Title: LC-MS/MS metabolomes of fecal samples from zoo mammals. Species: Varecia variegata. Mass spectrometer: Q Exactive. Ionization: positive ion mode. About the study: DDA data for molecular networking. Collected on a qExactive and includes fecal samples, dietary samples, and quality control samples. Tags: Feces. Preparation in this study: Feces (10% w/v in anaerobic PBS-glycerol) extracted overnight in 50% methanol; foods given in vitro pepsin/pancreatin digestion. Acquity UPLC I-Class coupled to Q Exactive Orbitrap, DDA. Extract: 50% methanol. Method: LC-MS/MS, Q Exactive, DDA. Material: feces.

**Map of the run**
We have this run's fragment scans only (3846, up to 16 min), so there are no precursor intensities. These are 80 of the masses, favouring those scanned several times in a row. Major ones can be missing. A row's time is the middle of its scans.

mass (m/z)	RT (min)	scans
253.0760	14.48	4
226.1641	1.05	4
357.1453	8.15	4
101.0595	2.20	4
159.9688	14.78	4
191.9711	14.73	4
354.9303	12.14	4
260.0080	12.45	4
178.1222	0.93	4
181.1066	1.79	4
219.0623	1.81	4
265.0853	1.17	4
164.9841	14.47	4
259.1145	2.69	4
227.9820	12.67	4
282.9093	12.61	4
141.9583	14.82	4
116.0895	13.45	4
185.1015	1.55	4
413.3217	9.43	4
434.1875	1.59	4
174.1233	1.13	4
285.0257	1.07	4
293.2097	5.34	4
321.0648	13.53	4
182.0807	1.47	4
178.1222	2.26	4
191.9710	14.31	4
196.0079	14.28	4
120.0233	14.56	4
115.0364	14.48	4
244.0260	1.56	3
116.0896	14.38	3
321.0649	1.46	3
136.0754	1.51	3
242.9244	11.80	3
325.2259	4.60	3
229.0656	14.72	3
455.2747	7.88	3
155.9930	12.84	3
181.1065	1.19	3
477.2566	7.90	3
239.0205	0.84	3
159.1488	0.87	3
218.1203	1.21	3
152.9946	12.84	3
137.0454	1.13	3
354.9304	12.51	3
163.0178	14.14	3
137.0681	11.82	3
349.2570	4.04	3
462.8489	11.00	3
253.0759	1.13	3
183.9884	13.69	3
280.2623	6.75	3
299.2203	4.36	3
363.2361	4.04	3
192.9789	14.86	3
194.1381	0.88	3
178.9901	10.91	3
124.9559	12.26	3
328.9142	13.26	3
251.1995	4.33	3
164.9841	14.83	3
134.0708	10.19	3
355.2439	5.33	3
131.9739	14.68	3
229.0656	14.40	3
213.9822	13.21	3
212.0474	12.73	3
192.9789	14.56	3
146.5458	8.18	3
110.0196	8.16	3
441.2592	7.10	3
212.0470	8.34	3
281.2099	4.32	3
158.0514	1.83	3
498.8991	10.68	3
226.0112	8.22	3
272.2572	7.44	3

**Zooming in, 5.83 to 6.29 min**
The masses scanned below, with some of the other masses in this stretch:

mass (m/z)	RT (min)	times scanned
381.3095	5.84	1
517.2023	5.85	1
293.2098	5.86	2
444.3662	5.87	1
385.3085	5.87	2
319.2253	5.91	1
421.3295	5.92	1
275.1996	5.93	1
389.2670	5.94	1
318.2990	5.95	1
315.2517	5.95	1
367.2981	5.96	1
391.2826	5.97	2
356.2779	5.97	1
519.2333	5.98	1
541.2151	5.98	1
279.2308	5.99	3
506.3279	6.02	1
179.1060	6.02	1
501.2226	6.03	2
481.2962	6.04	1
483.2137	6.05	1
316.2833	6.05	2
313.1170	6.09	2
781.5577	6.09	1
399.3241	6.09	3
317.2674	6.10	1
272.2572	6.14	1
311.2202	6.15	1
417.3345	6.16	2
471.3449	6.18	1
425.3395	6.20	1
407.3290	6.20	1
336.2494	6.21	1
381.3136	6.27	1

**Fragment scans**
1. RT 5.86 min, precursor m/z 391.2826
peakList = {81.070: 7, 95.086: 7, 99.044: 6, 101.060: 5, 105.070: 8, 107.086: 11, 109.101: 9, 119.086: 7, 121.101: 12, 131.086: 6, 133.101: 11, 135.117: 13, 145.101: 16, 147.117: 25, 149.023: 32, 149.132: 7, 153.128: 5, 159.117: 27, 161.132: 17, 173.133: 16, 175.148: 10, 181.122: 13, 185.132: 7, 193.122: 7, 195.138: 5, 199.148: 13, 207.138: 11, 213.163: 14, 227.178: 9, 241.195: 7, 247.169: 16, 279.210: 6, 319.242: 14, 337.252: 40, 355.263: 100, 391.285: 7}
C24H39O4+; most likely C24H38O4 as [M+H]+. No structure assigned. (p = 0.78). Class: Steroids and steroid derivatives.
Peak formulas, by exact mass: m/z 391.285 precursor; m/z 355.263 C24H35O2+; m/z 337.252 C24H33O+; m/z 319.242 C24H31+; m/z 279.210 C21H27+; m/z 247.169 C16H23O2+; m/z 241.195 C18H25+; m/z 213.163 C16H21+; m/z 207.138 C13H19O2+; m/z 199.148 C15H19+; m/z 195.138 C12H19O2+; m/z 193.122 C12H17O2+; m/z 185.132 C14H17+; m/z 181.122 C11H17O2+; m/z 175.148 C13H19+; m/z 173.133 C13H17+; m/z 161.132 C12H17+; m/z 159.117 C12H15+; m/z 153.128 C10H17O+; m/z 149.132 C11H17+; m/z 149.023 C8H5O3+; m/z 147.117 C11H15+; m/z 145.101 C11H13+; m/z 135.117 C10H15+; m/z 133.101 C10H13+; m/z 131.086 C10H11+; m/z 121.101 C9H13+; m/z 119.086 C9H11+; m/z 109.101 C8H13+; m/z 107.086 C8H11+; m/z 105.070 C8H9+; m/z 101.060 C5H9O2+; m/z 99.044 C5H7O2+; m/z 95.086 C7H11+; m/z 81.070 C6H9+
Ranked candidates for C24H38O4 [M+H]+: CC(CCC(=O)O)C1CCC2C3CC(=O)C4CC(O)CCC4(C)C3CCC12C, p=9%; 3beta,7beta-Dihydroxychol-5-en-24-oic Acid, CC(CCC(=O)O)C1CCC2C3C(O)C=C4CC(O)CCC4(C)C3CCC12C, p=5%; other, p=86%

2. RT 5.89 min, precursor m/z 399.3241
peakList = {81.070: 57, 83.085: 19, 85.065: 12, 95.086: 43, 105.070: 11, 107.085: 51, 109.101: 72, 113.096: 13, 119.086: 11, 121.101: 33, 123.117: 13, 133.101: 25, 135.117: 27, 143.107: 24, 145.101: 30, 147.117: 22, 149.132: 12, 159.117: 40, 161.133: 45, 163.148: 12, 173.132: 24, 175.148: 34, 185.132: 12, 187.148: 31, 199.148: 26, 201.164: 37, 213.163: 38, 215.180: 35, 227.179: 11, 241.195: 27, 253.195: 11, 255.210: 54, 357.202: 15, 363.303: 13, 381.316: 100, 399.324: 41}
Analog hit: 22R-hydroxycholesterol (LMST01010086) | CC(C)CCC(O)C(C)C1CCC2C3CC=C4CC(O)CCC4(C)C3CCC12C | [M+H-H2O]+ | delta +13.9793 | +O -H2. 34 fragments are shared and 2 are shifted. Ion formula C27H43O2+. Most simply CH2 oxidized to a carbonyl, position undetermined. Treat the relationship as a lead only.
Peak formulas, by exact mass: m/z 399.324 precursor; m/z 381.316 C27H41O+; m/z 255.210 C19H27+; m/z 241.195 C18H25+; m/z 227.179 C17H23+; m/z 213.163 C16H21+; m/z 201.164 C15H21+; m/z 199.148 C15H19+; m/z 187.148 C14H19+; m/z 185.132 C14H17+; m/z 175.148 C13H19+; m/z 173.132 C13H17+; m/z 163.148 C12H19+; m/z 161.133 C12H17+; m/z 159.117 C12H15+; m/z 149.132 C11H17+; m/z 147.117 C11H15+; m/z 145.101 C11H13+; m/z 135.117 C10H15+; m/z 133.101 C10H13+; m/z 123.117 C9H15+; m/z 121.101 C9H13+; m/z 119.086 C9H11+; m/z 109.101 C8H13+; m/z 107.085 C8H11+; m/z 105.070 C8H9+; m/z 95.086 C7H11+; m/z 85.065 C5H9O+; m/z 83.085 C6H11+; m/z 81.070 C6H9+

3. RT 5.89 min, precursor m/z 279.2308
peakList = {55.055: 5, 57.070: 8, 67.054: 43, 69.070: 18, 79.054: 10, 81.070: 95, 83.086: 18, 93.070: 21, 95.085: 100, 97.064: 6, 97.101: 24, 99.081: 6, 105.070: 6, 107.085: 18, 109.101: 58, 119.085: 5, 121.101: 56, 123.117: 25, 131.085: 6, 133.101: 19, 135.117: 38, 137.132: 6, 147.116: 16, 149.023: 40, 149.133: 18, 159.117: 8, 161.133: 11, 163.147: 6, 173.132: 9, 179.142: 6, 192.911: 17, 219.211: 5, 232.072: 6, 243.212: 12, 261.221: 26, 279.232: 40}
The ion is C18H31O2+. (p = 1.00). Class: Fatty Acyls.
Peak formulas, by exact mass: m/z 279.232 precursor; m/z 261.221 C18H29O+; m/z 219.211 C16H27+; m/z 179.142 C12H19O+; m/z 163.147 C12H19+; m/z 161.133 C12H17+; m/z 149.133 C11H17+; m/z 147.116 C11H15+; m/z 137.132 C10H17+; m/z 135.117 C10H15+; m/z 133.101 C10H13+; m/z 131.085 C10H11+; m/z 123.117 C9H15+; m/z 121.101 C9H13+; m/z 119.085 C9H11+; m/z 109.101 C8H13+; m/z 107.085 C8H11+; m/z 105.070 C8H9+; m/z 99.081 C6H11O+; m/z 97.101 C7H13+; m/z 97.064 C6H9O+; m/z 95.085 C7H11+; m/z 93.070 C7H9+; m/z 83.086 C6H11+; m/z 81.070 C6H9+; m/z 79.054 C6H7+; m/z 69.070 C5H9+; m/z 67.054 C5H7+; m/z 57.070 C4H9+; m/z 55.055 C4H7+

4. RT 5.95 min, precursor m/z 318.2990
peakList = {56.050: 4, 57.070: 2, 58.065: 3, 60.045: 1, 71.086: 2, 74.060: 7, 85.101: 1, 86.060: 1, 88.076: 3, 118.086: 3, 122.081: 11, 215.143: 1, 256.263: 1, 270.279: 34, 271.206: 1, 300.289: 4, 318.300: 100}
The ion is C18H40NO3+. (p = 0.98). Class: Organonitrogen compounds.
Peak formulas, by exact mass: m/z 318.300 precursor; m/z 300.289 C18H38NO2+; m/z 270.279 C17H36NO+; m/z 122.081 C4H12NO3+; m/z 118.086 C5H12NO2+; m/z 88.076 C4H10NO+; m/z 86.060 C4H8NO+; m/z 74.060 C3H8NO+; m/z 71.086 C5H11+; m/z 60.045 C2H6NO+; m/z 58.065 C3H8N+; m/z 57.070 C4H9+; m/z 56.050 C3H6N+

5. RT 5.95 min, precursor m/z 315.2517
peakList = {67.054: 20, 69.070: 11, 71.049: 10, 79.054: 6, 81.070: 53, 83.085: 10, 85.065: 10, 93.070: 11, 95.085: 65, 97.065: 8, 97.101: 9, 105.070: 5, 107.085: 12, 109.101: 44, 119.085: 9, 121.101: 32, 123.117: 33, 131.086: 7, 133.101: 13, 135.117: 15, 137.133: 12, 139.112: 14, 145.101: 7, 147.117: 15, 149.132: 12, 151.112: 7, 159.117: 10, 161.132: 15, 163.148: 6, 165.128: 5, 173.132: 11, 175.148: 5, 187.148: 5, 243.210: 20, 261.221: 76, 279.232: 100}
C18H35O4+; most likely C18H34O4 as [M+H]+. No structure assigned. (p = 0.81).
Peak formulas, by exact mass: m/z 279.232 C18H31O2+; m/z 261.221 C18H29O+; m/z 243.210 C18H27+; m/z 173.132 C13H17+; m/z 165.128 C11H17O+; m/z 163.148 C12H19+; m/z 161.132 C12H17+; m/z 159.117 C12H15+; m/z 151.112 C10H15O+; m/z 149.132 C11H17+; m/z 147.117 C11H15+; m/z 145.101 C11H13+; m/z 139.112 C9H15O+; m/z 137.133 C10H17+; m/z 135.117 C10H15+; m/z 133.101 C10H13+; m/z 131.086 C10H11+; m/z 123.117 C9H15+; m/z 121.101 C9H13+; m/z 119.085 C9H11+; m/z 109.101 C8H13+; m/z 107.085 C8H11+; m/z 105.070 C8H9+; m/z 97.101 C7H13+; m/z 97.065 C6H9O+; m/z 95.085 C7H11+; m/z 93.070 C7H9+; m/z 85.065 C5H9O+; m/z 83.085 C6H11+; m/z 81.070 C6H9+; m/z 79.054 C6H7+; m/z 71.049 C4H7O+; m/z 69.070 C5H9+; m/z 67.054 C5H7+
Ranked candidates for C18H34O4 [M+H]+: 18-hydroxy-(9,10)-epoxy-octadecanoate, O=C(O)CCCCCCCC1OC1CCCCCCCCO, p=10%; other, p=90%

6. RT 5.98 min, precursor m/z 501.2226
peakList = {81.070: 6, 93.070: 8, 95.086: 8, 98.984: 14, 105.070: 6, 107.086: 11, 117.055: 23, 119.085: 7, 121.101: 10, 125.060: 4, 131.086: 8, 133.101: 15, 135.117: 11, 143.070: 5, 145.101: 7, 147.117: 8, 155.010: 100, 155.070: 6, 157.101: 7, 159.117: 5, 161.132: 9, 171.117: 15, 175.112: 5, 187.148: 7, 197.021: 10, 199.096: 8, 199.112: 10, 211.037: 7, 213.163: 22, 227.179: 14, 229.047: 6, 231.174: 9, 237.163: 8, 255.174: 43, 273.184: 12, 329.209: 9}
Small ions: 171.117 C13H15+, 161.132 C12H17+, 157.101 C12H13+, 155.070 C8H11O3+, 147.117 C11H15+, 145.101 C11H13+, 143.070 C7H11O3+, 135.117 C10H15+, 133.101 C10H13+, 131.086 C10H11+, 121.101 C9H13+, 119.085 C9H11+, 117.055 C5H9O3+, 107.086 C8H11+, 105.070 C8H9+, 95.086 C7H11+, 93.070 C7H9+, 81.070 C6H9+. Tentative formulas, best first: C24H38O9P+, score 0.43; C29H34NaO6+, score 0.11. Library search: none.

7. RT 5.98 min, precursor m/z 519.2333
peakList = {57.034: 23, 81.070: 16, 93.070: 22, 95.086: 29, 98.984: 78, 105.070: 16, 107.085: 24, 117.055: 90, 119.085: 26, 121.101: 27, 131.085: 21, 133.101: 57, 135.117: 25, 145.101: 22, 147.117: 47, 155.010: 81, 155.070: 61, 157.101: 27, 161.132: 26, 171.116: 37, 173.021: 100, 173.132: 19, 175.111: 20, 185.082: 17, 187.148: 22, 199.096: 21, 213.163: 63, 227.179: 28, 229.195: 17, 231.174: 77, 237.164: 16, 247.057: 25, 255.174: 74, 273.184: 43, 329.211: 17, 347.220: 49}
Small ions: 173.132 C13H17+, 171.116 C13H15+, 161.132 C12H17+, 157.101 C12H13+, 155.070 C8H11O3+, 147.117 C11H15+, 145.101 C11H13+, 135.117 C10H15+, 133.101 C10H13+, 131.085 C10H11+, 121.101 C9H13+, 119.085 C9H11+, 117.055 C5H9O3+, 107.085 C8H11+, 105.070 C8H9+, 95.086 C7H11+, 93.070 C7H9+, 81.070 C6H9+, 57.034 C3H5O+. Tentative formulas, best first: C24H40O10P+, score 0.43; C29H36NaO7+, score 0.20. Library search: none.

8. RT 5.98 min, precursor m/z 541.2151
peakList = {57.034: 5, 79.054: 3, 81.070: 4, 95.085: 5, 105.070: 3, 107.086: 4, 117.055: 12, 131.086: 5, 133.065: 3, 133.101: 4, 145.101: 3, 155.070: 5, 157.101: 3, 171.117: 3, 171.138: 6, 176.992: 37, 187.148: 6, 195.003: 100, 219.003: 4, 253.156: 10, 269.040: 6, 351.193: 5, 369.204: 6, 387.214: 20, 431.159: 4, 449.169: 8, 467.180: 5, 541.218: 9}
Tentative composition C24H39NaO10P+. (p = 0.55). Class: Glycerophospholipids.
Peak formulas, by exact mass: m/z 541.218 precursor; m/z 467.180 C21H33NaO8P+; m/z 449.169 C21H31NaO7P+; m/z 269.040 C6H15NaO8P+; m/z 219.003 C5H9NaO6P+; m/z 195.003 C3H9NaO6P+; m/z 187.148 C14H19+; m/z 176.992 C3H7NaO5P+; m/z 171.138 C10H19O2+; m/z 155.070 C8H11O3+; m/z 131.086 C10H11+; m/z 117.055 C5H9O3+; m/z 95.085 C7H11+; m/z 81.070 C6H9+; m/z 57.034 C3H5O+

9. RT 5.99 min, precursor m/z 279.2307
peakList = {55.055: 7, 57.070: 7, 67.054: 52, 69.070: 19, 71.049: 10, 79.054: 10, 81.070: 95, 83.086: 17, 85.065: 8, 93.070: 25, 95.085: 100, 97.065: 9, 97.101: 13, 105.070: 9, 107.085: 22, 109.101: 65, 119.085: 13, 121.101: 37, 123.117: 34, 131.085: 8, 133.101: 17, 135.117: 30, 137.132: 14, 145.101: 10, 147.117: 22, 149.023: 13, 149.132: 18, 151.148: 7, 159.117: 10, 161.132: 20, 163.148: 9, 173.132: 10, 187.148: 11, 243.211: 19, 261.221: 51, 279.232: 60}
The ion is C18H31O2+. (p = 1.00). Class: Fatty Acyls.
Peak formulas, by exact mass: m/z 279.232 precursor; m/z 261.221 C18H29O+; m/z 243.211 C18H27+; m/z 163.148 C12H19+; m/z 161.132 C12H17+; m/z 151.148 C11H19+; m/z 149.132 C11H17+; m/z 147.117 C11H15+; m/z 145.101 C11H13+; m/z 137.132 C10H17+; m/z 135.117 C10H15+; m/z 133.101 C10H13+; m/z 131.085 C10H11+; m/z 123.117 C9H15+; m/z 121.101 C9H13+; m/z 119.085 C9H11+; m/z 109.101 C8H13+; m/z 107.085 C8H11+; m/z 105.070 C8H9+; m/z 97.101 C7H13+; m/z 97.065 C6H9O+; m/z 95.085 C7H11+; m/z 93.070 C7H9+; m/z 85.065 C5H9O+; m/z 83.086 C6H11+; m/z 81.070 C6H9+; m/z 79.054 C6H7+; m/z 71.049 C4H7O+; m/z 69.070 C5H9+; m/z 67.054 C5H7+; m/z 57.070 C4H9+; m/z 55.055 C4H7+

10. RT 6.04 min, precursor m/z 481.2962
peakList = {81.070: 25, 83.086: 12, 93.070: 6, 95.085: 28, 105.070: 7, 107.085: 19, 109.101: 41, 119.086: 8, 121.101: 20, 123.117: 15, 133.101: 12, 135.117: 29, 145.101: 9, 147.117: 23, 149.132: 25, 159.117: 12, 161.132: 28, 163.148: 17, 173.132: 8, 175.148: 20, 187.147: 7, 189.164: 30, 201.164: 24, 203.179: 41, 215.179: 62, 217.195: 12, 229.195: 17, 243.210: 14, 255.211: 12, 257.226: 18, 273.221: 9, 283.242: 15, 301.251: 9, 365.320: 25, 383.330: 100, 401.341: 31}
The ion is C27H45O5S+. (p = 0.95).
Peak formulas, by exact mass: m/z 401.341 C27H45O2+; m/z 383.330 C27H43O+; m/z 301.251 C21H33O+; m/z 283.242 C21H31+; m/z 273.221 C19H29O+; m/z 257.226 C19H29+; m/z 255.211 C19H27+; m/z 243.210 C18H27+; m/z 229.195 C17H25+; m/z 217.195 C16H25+; m/z 215.179 C16H23+; m/z 203.179 C15H23+; m/z 201.164 C15H21+; m/z 189.164 C14H21+; m/z 187.147 C14H19+; m/z 175.148 C13H19+; m/z 173.132 C13H17+; m/z 163.148 C12H19+; m/z 161.132 C12H17+; m/z 159.117 C12H15+; m/z 149.132 C11H17+; m/z 147.117 C11H15+; m/z 145.101 C11H13+; m/z 135.117 C10H15+; m/z 133.101 C10H13+; m/z 123.117 C9H15+; m/z 121.101 C9H13+; m/z 119.086 C9H11+; m/z 109.101 C8H13+; m/z 107.085 C8H11+; m/z 105.070 C8H9+; m/z 95.085 C7H11+; m/z 93.070 C7H9+; m/z 83.086 C6H11+; m/z 81.070 C6H9+

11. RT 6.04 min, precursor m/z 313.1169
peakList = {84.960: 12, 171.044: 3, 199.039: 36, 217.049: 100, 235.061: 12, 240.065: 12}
Formula C17H16N2O4 ([M+H]+), rings plus double bonds: 11. No structure assigned.
Peak formulas, by exact mass: m/z 240.065 C14H10NO3+; m/z 217.049 C12H9O4+; m/z 199.039 C12H7O3+

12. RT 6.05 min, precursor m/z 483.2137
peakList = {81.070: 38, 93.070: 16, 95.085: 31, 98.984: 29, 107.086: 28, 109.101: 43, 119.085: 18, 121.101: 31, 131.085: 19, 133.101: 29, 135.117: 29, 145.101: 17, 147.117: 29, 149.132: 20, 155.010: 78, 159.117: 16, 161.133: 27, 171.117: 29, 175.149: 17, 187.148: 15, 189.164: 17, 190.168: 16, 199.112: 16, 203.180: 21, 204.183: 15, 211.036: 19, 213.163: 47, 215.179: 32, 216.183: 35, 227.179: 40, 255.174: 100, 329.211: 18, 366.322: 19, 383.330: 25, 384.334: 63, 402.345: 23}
Small ions: 171.117 C13H15+, 161.133 C12H17+, 159.117 C12H15+, 149.132 C11H17+, 147.117 C11H15+, 145.101 C11H13+, 135.117 C10H15+, 133.101 C10H13+, 131.085 C10H11+, 121.101 C9H13+, 119.085 C9H11+, 109.101 C8H13+, 107.086 C8H11+, 95.085 C7H11+, 93.070 C7H9+, 81.070 C6H9+. Formula: undetermined. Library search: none.

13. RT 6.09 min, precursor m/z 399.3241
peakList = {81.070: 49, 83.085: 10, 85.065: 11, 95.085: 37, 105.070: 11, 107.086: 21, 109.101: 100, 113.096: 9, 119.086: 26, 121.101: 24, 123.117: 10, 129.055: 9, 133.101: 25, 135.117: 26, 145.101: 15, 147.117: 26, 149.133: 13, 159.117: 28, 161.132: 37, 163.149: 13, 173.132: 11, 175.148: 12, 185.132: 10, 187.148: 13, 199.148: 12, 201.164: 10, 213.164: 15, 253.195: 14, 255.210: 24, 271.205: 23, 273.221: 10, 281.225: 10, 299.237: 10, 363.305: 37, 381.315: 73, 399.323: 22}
The ion is C27H43O2+. (p = 1.00). Class: Steroids and steroid derivatives.
Peak formulas, by exact mass: m/z 399.323 precursor; m/z 381.315 C27H41O+; m/z 363.305 C27H39+; m/z 299.237 C21H31O+; m/z 273.221 C19H29O+; m/z 271.205 C19H27O+; m/z 255.210 C19H27+; m/z 253.195 C19H25+; m/z 213.164 C16H21+; m/z 201.164 C15H21+; m/z 199.148 C15H19+; m/z 187.148 C14H19+; m/z 185.132 C14H17+; m/z 175.148 C13H19+; m/z 173.132 C13H17+; m/z 163.149 C12H19+; m/z 161.132 C12H17+; m/z 159.117 C12H15+; m/z 149.133 C11H17+; m/z 147.117 C11H15+; m/z 145.101 C11H13+; m/z 135.117 C10H15+; m/z 133.101 C10H13+; m/z 123.117 C9H15+; m/z 121.101 C9H13+; m/z 119.086 C9H11+; m/z 113.096 C7H13O+; m/z 109.101 C8H13+; m/z 107.086 C8H11+; m/z 105.070 C8H9+; m/z 95.085 C7H11+; m/z 85.065 C5H9O+; m/z 83.085 C6H11+; m/z 81.070 C6H9+

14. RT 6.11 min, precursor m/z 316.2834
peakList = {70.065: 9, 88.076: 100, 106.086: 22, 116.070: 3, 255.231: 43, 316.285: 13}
Level 3: related to the [M+H]+ ion of Lauryl diethanolamide, CCCCCCCCCCCC(=O)N(CCO)CCO, with +C2H4 (+28.0313 Da). 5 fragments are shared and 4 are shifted. So [M+H]+ of C18H37NO3. Probably C2H4 more (chain two carbons longer, or two methyls); the site is not known. The scaffold is a hypothesis.
Peak formulas, by exact mass: m/z 316.285 precursor; m/z 255.231 C16H31O2+; m/z 106.086 C4H12NO2+; m/z 88.076 C4H10NO+; m/z 70.065 C4H8N+

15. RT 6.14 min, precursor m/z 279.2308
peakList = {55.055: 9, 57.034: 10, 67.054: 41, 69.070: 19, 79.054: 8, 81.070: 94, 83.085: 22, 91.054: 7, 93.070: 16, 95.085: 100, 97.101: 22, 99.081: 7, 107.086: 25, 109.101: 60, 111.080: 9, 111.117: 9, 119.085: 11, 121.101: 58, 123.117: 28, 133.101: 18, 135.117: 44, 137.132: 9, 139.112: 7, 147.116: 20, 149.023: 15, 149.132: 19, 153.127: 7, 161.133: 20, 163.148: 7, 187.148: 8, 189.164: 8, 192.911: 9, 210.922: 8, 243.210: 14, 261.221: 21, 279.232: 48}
The ion is C18H31O2+. (p = 1.00).
Peak formulas, by exact mass: m/z 279.232 precursor; m/z 261.221 C18H29O+; m/z 243.210 C18H27+; m/z 189.164 C14H21+; m/z 163.148 C12H19+; m/z 161.133 C12H17+; m/z 153.127 C10H17O+; m/z 149.132 C11H17+; m/z 147.116 C11H15+; m/z 139.112 C9H15O+; m/z 137.132 C10H17+; m/z 135.117 C10H15+; m/z 133.101 C10H13+; m/z 123.117 C9H15+; m/z 121.101 C9H13+; m/z 119.085 C9H11+; m/z 111.117 C8H15+; m/z 111.080 C7H11O+; m/z 109.101 C8H13+; m/z 107.086 C8H11+; m/z 99.081 C6H11O+; m/z 97.101 C7H13+; m/z 95.085 C7H11+; m/z 93.070 C7H9+; m/z 91.054 C7H7+; m/z 83.085 C6H11+; m/z 81.070 C6H9+; m/z 79.054 C6H7+; m/z 69.070 C5H9+; m/z 67.054 C5H7+; m/z 57.034 C3H5O+; m/z 55.055 C4H7+

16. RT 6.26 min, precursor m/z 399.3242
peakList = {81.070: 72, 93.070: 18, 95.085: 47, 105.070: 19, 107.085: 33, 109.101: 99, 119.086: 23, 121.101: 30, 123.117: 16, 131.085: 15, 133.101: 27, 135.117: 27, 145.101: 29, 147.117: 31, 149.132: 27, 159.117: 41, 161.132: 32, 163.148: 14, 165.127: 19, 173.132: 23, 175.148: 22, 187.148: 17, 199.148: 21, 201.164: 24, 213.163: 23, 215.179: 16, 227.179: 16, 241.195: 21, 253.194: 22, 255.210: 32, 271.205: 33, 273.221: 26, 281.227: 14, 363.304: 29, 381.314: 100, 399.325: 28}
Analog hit: 22R-hydroxycholesterol (LMST01010086) | CC(C)CCC(O)C(C)C1CCC2C3CC=C4CC(O)CCC4(C)C3CCC12C | [M+H-H2O]+ | delta +13.9793 | +O -H2. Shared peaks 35, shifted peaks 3. That gives C27H43O2+. Most simply CH2 oxidized to a carbonyl, position undetermined. The formula is firmer than the structure.
Peak formulas, by exact mass: m/z 399.325 precursor; m/z 381.314 C27H41O+; m/z 271.205 C19H27O+; m/z 255.210 C19H27+; m/z 241.195 C18H25+; m/z 227.179 C17H23+; m/z 215.179 C16H23+; m/z 213.163 C16H21+; m/z 201.164 C15H21+; m/z 199.148 C15H19+; m/z 187.148 C14H19+; m/z 175.148 C13H19+; m/z 173.132 C13H17+; m/z 163.148 C12H19+; m/z 161.132 C12H17+; m/z 159.117 C12H15+; m/z 149.132 C11H17+; m/z 147.117 C11H15+; m/z 145.101 C11H13+; m/z 135.117 C10H15+; m/z 133.101 C10H13+; m/z 131.085 C10H11+; m/z 123.117 C9H15+; m/z 121.101 C9H13+; m/z 119.086 C9H11+; m/z 109.101 C8H13+; m/z 107.085 C8H11+; m/z 105.070 C8H9+; m/z 95.085 C7H11+; m/z 93.070 C7H9+; m/z 81.070 C6H9+

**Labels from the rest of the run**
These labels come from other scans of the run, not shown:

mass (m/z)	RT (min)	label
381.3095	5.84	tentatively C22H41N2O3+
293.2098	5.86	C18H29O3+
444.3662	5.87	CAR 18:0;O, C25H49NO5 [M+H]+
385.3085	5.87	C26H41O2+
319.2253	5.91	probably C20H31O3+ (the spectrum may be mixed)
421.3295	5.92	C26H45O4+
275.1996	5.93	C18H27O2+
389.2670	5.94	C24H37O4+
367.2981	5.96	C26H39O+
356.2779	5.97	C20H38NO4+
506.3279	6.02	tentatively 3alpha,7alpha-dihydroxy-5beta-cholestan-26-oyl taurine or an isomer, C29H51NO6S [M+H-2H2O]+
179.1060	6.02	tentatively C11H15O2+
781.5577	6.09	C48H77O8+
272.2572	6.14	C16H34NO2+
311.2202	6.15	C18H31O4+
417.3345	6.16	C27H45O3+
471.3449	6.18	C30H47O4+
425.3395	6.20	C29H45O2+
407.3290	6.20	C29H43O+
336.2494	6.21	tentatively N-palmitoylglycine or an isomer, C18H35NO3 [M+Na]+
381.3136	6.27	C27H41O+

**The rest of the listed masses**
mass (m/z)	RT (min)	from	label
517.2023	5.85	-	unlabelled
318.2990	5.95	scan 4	C18H40NO3+
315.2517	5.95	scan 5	probably C18H34O4 [M+H]+
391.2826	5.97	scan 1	probably C24H38O4 [M+H]+
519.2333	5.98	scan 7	unlabelled
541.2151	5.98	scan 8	tentatively C24H39NaO10P+
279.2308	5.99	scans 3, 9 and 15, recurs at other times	C18H31O2+ (perhaps background, or a peak's tail)
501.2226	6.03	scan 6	unlabelled
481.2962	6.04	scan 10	C27H45O5S+
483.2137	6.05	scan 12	unlabelled
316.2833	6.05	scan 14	probably C18H37NO3 [M+H]+
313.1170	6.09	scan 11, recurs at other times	probably C17H16N2O4 [M+H]+ (perhaps background, or a peak's tail)
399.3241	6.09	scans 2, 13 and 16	C27H43O2+
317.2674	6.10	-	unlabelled